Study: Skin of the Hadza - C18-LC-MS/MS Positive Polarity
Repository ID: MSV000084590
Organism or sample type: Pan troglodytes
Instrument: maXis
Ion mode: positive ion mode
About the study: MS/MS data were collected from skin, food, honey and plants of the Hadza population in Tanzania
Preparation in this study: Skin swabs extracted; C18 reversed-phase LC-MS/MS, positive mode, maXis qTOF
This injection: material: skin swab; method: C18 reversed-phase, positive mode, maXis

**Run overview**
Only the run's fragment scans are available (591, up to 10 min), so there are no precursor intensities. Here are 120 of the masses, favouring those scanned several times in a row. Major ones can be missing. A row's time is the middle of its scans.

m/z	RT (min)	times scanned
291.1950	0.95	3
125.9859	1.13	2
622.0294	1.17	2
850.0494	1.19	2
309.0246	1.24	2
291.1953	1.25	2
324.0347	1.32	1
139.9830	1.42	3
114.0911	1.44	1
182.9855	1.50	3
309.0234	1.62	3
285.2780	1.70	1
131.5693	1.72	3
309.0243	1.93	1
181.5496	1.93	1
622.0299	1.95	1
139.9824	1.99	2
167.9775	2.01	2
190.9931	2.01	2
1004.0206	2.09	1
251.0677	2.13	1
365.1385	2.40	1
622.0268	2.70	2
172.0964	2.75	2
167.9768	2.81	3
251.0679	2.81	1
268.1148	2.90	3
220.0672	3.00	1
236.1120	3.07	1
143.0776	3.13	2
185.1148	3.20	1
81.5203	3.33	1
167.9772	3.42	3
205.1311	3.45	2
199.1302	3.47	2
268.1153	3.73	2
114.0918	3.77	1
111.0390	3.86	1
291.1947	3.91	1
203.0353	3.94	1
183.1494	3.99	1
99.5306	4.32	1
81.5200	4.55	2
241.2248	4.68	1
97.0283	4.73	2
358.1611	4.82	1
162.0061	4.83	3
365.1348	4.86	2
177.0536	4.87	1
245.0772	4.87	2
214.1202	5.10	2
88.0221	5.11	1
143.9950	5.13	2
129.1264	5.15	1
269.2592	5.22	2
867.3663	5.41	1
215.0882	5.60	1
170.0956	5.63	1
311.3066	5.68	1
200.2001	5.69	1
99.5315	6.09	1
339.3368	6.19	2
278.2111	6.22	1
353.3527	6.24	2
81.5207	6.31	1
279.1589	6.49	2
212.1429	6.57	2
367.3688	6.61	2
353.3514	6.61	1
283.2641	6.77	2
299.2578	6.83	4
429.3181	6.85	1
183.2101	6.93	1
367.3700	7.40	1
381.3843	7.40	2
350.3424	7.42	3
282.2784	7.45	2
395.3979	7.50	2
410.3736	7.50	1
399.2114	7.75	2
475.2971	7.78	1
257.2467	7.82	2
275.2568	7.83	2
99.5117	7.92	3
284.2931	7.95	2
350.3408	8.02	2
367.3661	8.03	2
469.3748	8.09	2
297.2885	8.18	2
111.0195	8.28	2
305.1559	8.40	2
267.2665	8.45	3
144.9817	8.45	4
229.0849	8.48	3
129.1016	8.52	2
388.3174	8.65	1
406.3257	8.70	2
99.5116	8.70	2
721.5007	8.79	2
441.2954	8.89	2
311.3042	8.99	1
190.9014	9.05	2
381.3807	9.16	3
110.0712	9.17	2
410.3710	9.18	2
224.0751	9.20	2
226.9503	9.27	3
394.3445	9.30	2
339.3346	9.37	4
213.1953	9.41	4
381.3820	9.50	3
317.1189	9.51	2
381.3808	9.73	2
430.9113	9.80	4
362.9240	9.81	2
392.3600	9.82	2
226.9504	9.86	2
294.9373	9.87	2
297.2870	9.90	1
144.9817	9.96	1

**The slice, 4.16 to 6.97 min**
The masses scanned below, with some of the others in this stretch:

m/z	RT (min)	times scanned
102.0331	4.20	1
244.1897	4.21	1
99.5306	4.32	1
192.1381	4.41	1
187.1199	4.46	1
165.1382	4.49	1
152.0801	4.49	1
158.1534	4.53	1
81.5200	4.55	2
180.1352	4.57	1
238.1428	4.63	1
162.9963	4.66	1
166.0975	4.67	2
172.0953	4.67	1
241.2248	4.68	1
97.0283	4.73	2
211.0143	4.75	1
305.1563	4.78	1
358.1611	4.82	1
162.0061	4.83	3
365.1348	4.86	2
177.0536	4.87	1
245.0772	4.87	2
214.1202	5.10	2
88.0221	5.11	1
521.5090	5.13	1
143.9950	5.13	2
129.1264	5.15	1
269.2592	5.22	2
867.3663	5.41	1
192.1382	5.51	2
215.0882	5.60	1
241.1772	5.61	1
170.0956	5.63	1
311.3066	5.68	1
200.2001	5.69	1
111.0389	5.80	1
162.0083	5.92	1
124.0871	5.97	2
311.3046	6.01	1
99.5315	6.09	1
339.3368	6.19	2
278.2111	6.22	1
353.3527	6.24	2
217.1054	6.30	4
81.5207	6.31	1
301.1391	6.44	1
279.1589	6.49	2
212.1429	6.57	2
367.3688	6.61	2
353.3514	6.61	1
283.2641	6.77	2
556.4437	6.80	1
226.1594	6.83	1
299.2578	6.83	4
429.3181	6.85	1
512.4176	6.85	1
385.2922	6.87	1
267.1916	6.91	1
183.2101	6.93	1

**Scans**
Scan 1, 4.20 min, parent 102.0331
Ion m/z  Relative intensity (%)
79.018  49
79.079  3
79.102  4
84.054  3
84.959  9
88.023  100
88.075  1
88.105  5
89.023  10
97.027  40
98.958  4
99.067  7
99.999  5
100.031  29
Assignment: Formula: undetermined. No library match.

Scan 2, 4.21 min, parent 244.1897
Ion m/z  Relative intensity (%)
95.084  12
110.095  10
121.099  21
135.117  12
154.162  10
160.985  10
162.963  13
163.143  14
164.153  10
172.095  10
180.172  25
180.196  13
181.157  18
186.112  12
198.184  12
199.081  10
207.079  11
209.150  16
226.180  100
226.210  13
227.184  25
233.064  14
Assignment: Tentative composition C13H26NO3+.

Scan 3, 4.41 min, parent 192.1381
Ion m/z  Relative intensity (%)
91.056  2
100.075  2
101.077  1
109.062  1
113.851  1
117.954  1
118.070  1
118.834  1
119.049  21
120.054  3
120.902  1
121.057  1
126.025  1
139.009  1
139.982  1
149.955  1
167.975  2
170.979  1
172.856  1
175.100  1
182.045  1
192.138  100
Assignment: Likely DEET, CCN(CC)C(=O)c1cccc(C)c1 (C12H17NO, [M+H]+). (p = 0.82). Class: Benzene and substituted derivatives. This scan alone may not settle the call.
Structure candidates for C12H17NO [M+H]+, most likely first: DEET, CCN(CC)C(=O)c1cccc(C)c1, p=0.82; none of these, p=0.18
Fragment ions: 192.138: C12H18NO+ (precursor); 119.049: C8H7O+; 100.075: C5H10NO+

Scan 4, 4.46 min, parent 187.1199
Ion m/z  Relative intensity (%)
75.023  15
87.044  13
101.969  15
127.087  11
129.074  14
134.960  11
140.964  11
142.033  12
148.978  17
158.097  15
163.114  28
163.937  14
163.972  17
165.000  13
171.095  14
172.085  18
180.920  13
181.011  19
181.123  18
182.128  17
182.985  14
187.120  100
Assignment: Tentative composition C10H16N2Na+. Another ion of the same compound would help confirm this. Some main peaks are unassigned, so the spectrum may be mixed.

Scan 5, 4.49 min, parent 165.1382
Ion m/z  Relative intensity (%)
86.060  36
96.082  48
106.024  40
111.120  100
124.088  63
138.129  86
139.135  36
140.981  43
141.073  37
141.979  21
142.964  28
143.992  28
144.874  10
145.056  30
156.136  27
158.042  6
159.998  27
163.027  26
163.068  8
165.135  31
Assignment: Tentative composition C10H17N2+. This scan alone may not settle the call. Some main peaks are unassigned, so the spectrum may be mixed.

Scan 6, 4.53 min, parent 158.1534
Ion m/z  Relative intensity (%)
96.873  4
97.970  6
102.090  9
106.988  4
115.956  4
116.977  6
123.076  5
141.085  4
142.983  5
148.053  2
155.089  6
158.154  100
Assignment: Tentative composition C9H20NO+. This scan alone may not settle the call.

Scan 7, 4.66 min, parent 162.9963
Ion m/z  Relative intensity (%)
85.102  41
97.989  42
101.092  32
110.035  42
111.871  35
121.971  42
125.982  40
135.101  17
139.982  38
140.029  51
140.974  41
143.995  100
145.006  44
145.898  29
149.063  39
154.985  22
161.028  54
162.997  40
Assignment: Formula: undetermined. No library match.

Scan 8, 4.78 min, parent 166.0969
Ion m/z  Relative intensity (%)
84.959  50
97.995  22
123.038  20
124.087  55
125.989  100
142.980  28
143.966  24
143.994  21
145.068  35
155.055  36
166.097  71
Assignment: Tentative composition C8H12N3O+. This scan alone may not settle the call. Some main peaks are unassigned, so the spectrum may be mixed.

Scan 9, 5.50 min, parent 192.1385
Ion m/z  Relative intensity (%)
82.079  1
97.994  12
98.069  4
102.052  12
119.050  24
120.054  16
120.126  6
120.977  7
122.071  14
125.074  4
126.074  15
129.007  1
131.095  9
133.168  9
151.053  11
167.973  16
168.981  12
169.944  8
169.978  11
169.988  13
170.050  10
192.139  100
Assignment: Tentative composition C12H18NO+.

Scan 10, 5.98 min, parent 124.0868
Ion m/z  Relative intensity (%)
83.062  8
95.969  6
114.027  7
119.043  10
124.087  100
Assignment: Tentative composition C6H10N3+.

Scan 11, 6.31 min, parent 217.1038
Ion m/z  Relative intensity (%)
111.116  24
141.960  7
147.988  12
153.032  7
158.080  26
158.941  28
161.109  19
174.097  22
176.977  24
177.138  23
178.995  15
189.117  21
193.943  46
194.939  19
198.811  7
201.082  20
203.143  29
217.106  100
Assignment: Losses from the precursor: HNCO to 174.097. Formula: undetermined. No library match.

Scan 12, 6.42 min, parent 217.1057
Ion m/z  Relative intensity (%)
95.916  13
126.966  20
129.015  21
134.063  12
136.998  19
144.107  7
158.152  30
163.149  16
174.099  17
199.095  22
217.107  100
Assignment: Losses from the precursor: H2O to 199.095, HNCO to 174.099. Formula: undetermined. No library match.

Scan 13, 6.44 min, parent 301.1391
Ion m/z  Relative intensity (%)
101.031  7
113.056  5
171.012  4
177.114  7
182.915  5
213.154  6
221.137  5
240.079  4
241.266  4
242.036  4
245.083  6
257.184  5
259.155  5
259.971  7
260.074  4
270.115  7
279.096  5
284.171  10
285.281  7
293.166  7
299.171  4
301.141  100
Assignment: Tentative composition C16H22NaO4+. Another ion of the same compound would help confirm this.

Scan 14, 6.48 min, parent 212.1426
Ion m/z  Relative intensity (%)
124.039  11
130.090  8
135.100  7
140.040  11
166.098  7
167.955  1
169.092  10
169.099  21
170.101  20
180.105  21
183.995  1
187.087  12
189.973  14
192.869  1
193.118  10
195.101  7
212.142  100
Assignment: The ion is C15H18N+. This scan alone may not settle the call.

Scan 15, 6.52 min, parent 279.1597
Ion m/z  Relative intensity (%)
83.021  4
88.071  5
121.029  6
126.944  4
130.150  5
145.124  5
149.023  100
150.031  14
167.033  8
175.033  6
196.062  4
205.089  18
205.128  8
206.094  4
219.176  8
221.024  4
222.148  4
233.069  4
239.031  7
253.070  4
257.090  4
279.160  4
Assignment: Likely formula C16H22O4 ([M+H]+, ion C16H23O4+). (p = 0.93). Class: Benzene and substituted derivatives. This scan alone may not settle the call.
Fragment ions: 279.160: C16H23O4+ (precursor); 149.023: C8H5O3+; 145.124: C8H17O2+; 121.029: C7H5O2+

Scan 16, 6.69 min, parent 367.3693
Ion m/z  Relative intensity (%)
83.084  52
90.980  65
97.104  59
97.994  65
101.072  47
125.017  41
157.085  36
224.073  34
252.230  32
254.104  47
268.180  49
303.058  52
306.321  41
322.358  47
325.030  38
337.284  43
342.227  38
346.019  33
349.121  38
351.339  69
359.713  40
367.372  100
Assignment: Tentative composition C23H47N2O+. Some main peaks are unassigned, so the spectrum may be mixed.

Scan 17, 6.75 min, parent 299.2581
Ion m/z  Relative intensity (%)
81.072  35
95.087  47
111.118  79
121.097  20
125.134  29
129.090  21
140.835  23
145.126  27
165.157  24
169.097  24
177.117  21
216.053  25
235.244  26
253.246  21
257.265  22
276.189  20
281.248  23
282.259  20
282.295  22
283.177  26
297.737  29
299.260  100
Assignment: Tentative composition C18H35O3+. Some main peaks are unassigned, so the spectrum may be mixed.

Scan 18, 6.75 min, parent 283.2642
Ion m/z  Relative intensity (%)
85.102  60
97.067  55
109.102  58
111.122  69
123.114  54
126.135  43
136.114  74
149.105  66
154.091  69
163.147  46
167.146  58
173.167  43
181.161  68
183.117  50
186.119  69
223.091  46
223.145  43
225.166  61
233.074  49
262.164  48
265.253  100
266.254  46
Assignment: Losses from the precursor: H2O to 265.253. Fragments with one fitting formula: 109.102 C8H13+, 85.102 C6H13+. Formula: undetermined. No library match.

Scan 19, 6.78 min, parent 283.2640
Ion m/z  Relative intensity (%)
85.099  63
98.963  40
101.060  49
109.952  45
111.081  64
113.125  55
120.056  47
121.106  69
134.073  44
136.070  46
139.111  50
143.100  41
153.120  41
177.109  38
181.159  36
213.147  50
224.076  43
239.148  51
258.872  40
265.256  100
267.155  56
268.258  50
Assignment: Tentative composition C18H35O2+. Some main peaks are unassigned, so the spectrum may be mixed.

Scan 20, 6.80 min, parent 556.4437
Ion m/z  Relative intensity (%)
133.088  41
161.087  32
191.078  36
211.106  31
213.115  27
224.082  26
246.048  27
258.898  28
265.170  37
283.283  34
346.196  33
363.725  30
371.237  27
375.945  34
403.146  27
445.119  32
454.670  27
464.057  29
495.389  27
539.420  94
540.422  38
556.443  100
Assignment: Tentative composition C28H62NO9+. Some main peaks are unassigned, so the spectrum may be mixed.

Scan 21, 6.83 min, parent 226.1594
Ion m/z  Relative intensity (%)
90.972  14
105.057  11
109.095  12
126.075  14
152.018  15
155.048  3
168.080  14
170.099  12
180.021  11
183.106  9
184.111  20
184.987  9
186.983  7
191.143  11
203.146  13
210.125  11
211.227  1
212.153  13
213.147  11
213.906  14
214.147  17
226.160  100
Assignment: Tentative composition C16H20N+.

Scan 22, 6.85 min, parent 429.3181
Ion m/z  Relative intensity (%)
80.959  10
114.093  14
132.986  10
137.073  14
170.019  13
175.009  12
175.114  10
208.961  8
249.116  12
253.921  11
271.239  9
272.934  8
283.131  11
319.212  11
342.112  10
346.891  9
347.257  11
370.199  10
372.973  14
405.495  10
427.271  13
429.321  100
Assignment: Tentative composition C22H46NaO6+. Another ion of the same compound would help confirm this.

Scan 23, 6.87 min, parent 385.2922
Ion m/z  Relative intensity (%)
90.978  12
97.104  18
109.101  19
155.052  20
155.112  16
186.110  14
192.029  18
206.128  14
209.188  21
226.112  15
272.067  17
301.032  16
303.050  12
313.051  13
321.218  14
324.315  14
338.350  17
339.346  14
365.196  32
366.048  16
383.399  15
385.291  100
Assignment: Tentative composition C20H42NaO5+. Another ion of the same compound would help confirm this. Some main peaks are unassigned, so the spectrum may be mixed.

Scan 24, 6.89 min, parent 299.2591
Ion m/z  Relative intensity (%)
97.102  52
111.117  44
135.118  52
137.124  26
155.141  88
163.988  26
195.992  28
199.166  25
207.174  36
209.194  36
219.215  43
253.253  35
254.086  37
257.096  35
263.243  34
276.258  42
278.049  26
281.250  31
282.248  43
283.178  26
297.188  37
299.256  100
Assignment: The ion is C18H35O3+. Some main peaks are unassigned, so the spectrum may be mixed.

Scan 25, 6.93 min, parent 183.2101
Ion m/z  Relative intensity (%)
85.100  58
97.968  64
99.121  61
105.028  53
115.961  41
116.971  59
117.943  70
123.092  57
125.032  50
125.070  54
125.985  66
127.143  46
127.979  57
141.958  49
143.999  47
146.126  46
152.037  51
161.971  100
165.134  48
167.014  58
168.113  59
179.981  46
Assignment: Tentative composition C13H27+. May be an in-source fragment. Some main peaks are unassigned, so the spectrum may be mixed.

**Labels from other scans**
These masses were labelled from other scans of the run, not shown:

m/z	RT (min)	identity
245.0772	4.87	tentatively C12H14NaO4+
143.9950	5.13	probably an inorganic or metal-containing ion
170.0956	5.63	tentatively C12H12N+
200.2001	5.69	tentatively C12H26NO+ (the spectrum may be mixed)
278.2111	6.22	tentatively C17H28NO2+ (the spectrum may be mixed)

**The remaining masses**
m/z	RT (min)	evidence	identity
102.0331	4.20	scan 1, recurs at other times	unassigned (perhaps background, or a peak's tail)
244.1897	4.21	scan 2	tentatively C13H26NO3+
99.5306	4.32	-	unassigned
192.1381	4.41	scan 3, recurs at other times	likely DEET, C12H17NO [M+H]+ (perhaps background, or a peak's tail)
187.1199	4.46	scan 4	tentatively C10H16N2Na+ (the spectrum may be mixed)
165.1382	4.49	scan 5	tentatively C10H17N2+ (the spectrum may be mixed)
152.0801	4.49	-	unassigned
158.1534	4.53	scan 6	tentatively C9H20NO+
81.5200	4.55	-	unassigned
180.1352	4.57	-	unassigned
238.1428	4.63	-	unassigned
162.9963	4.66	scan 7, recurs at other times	unassigned (perhaps background, or a peak's tail)
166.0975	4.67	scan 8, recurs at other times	tentatively C8H12N3O+ (the spectrum may be mixed) (perhaps background, or a peak's tail)
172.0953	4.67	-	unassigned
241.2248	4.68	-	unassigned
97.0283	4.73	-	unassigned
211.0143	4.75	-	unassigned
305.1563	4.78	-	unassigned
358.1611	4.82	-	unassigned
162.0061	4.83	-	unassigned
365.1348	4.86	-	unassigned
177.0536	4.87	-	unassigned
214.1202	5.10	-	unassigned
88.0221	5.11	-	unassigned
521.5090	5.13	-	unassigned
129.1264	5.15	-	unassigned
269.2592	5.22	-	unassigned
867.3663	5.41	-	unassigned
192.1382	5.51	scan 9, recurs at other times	tentatively C12H18NO+ (perhaps background, or a peak's tail)
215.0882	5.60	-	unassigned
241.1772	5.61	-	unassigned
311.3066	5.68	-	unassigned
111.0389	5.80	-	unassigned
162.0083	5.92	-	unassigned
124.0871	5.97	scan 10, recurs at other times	tentatively C6H10N3+ (perhaps background, or a peak's tail)
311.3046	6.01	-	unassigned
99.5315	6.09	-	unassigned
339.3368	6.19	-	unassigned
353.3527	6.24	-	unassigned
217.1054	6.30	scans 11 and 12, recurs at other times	unassigned (perhaps background, or a peak's tail)
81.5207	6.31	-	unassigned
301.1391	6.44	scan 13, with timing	probably [M+Na]+ of the molecule that gives 279.1589 (C16H22O4)
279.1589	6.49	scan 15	probably C16H22O4 [M+H]+
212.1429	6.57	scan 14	probably C15H18N+
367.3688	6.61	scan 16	tentatively C23H47N2O+ (the spectrum may be mixed)
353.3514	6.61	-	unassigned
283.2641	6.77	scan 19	tentatively C18H35O2+ (the spectrum may be mixed)
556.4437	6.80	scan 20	tentatively C28H62NO9+ (the spectrum may be mixed)
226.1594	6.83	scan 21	tentatively C16H20N+
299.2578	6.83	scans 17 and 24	tentatively C18H35O3+ (the spectrum may be mixed)
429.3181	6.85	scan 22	tentatively C22H46NaO6+
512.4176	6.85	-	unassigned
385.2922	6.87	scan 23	tentatively C20H42NaO5+ (the spectrum may be mixed)
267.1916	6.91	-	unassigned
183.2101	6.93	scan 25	tentatively C13H27+ (the spectrum may be mixed)

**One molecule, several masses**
- At 6.49 min, 2 masses probably come from one molecule, C16H22O4: 279.1589 [M+H]+ and 301.1391 [M+Na]+.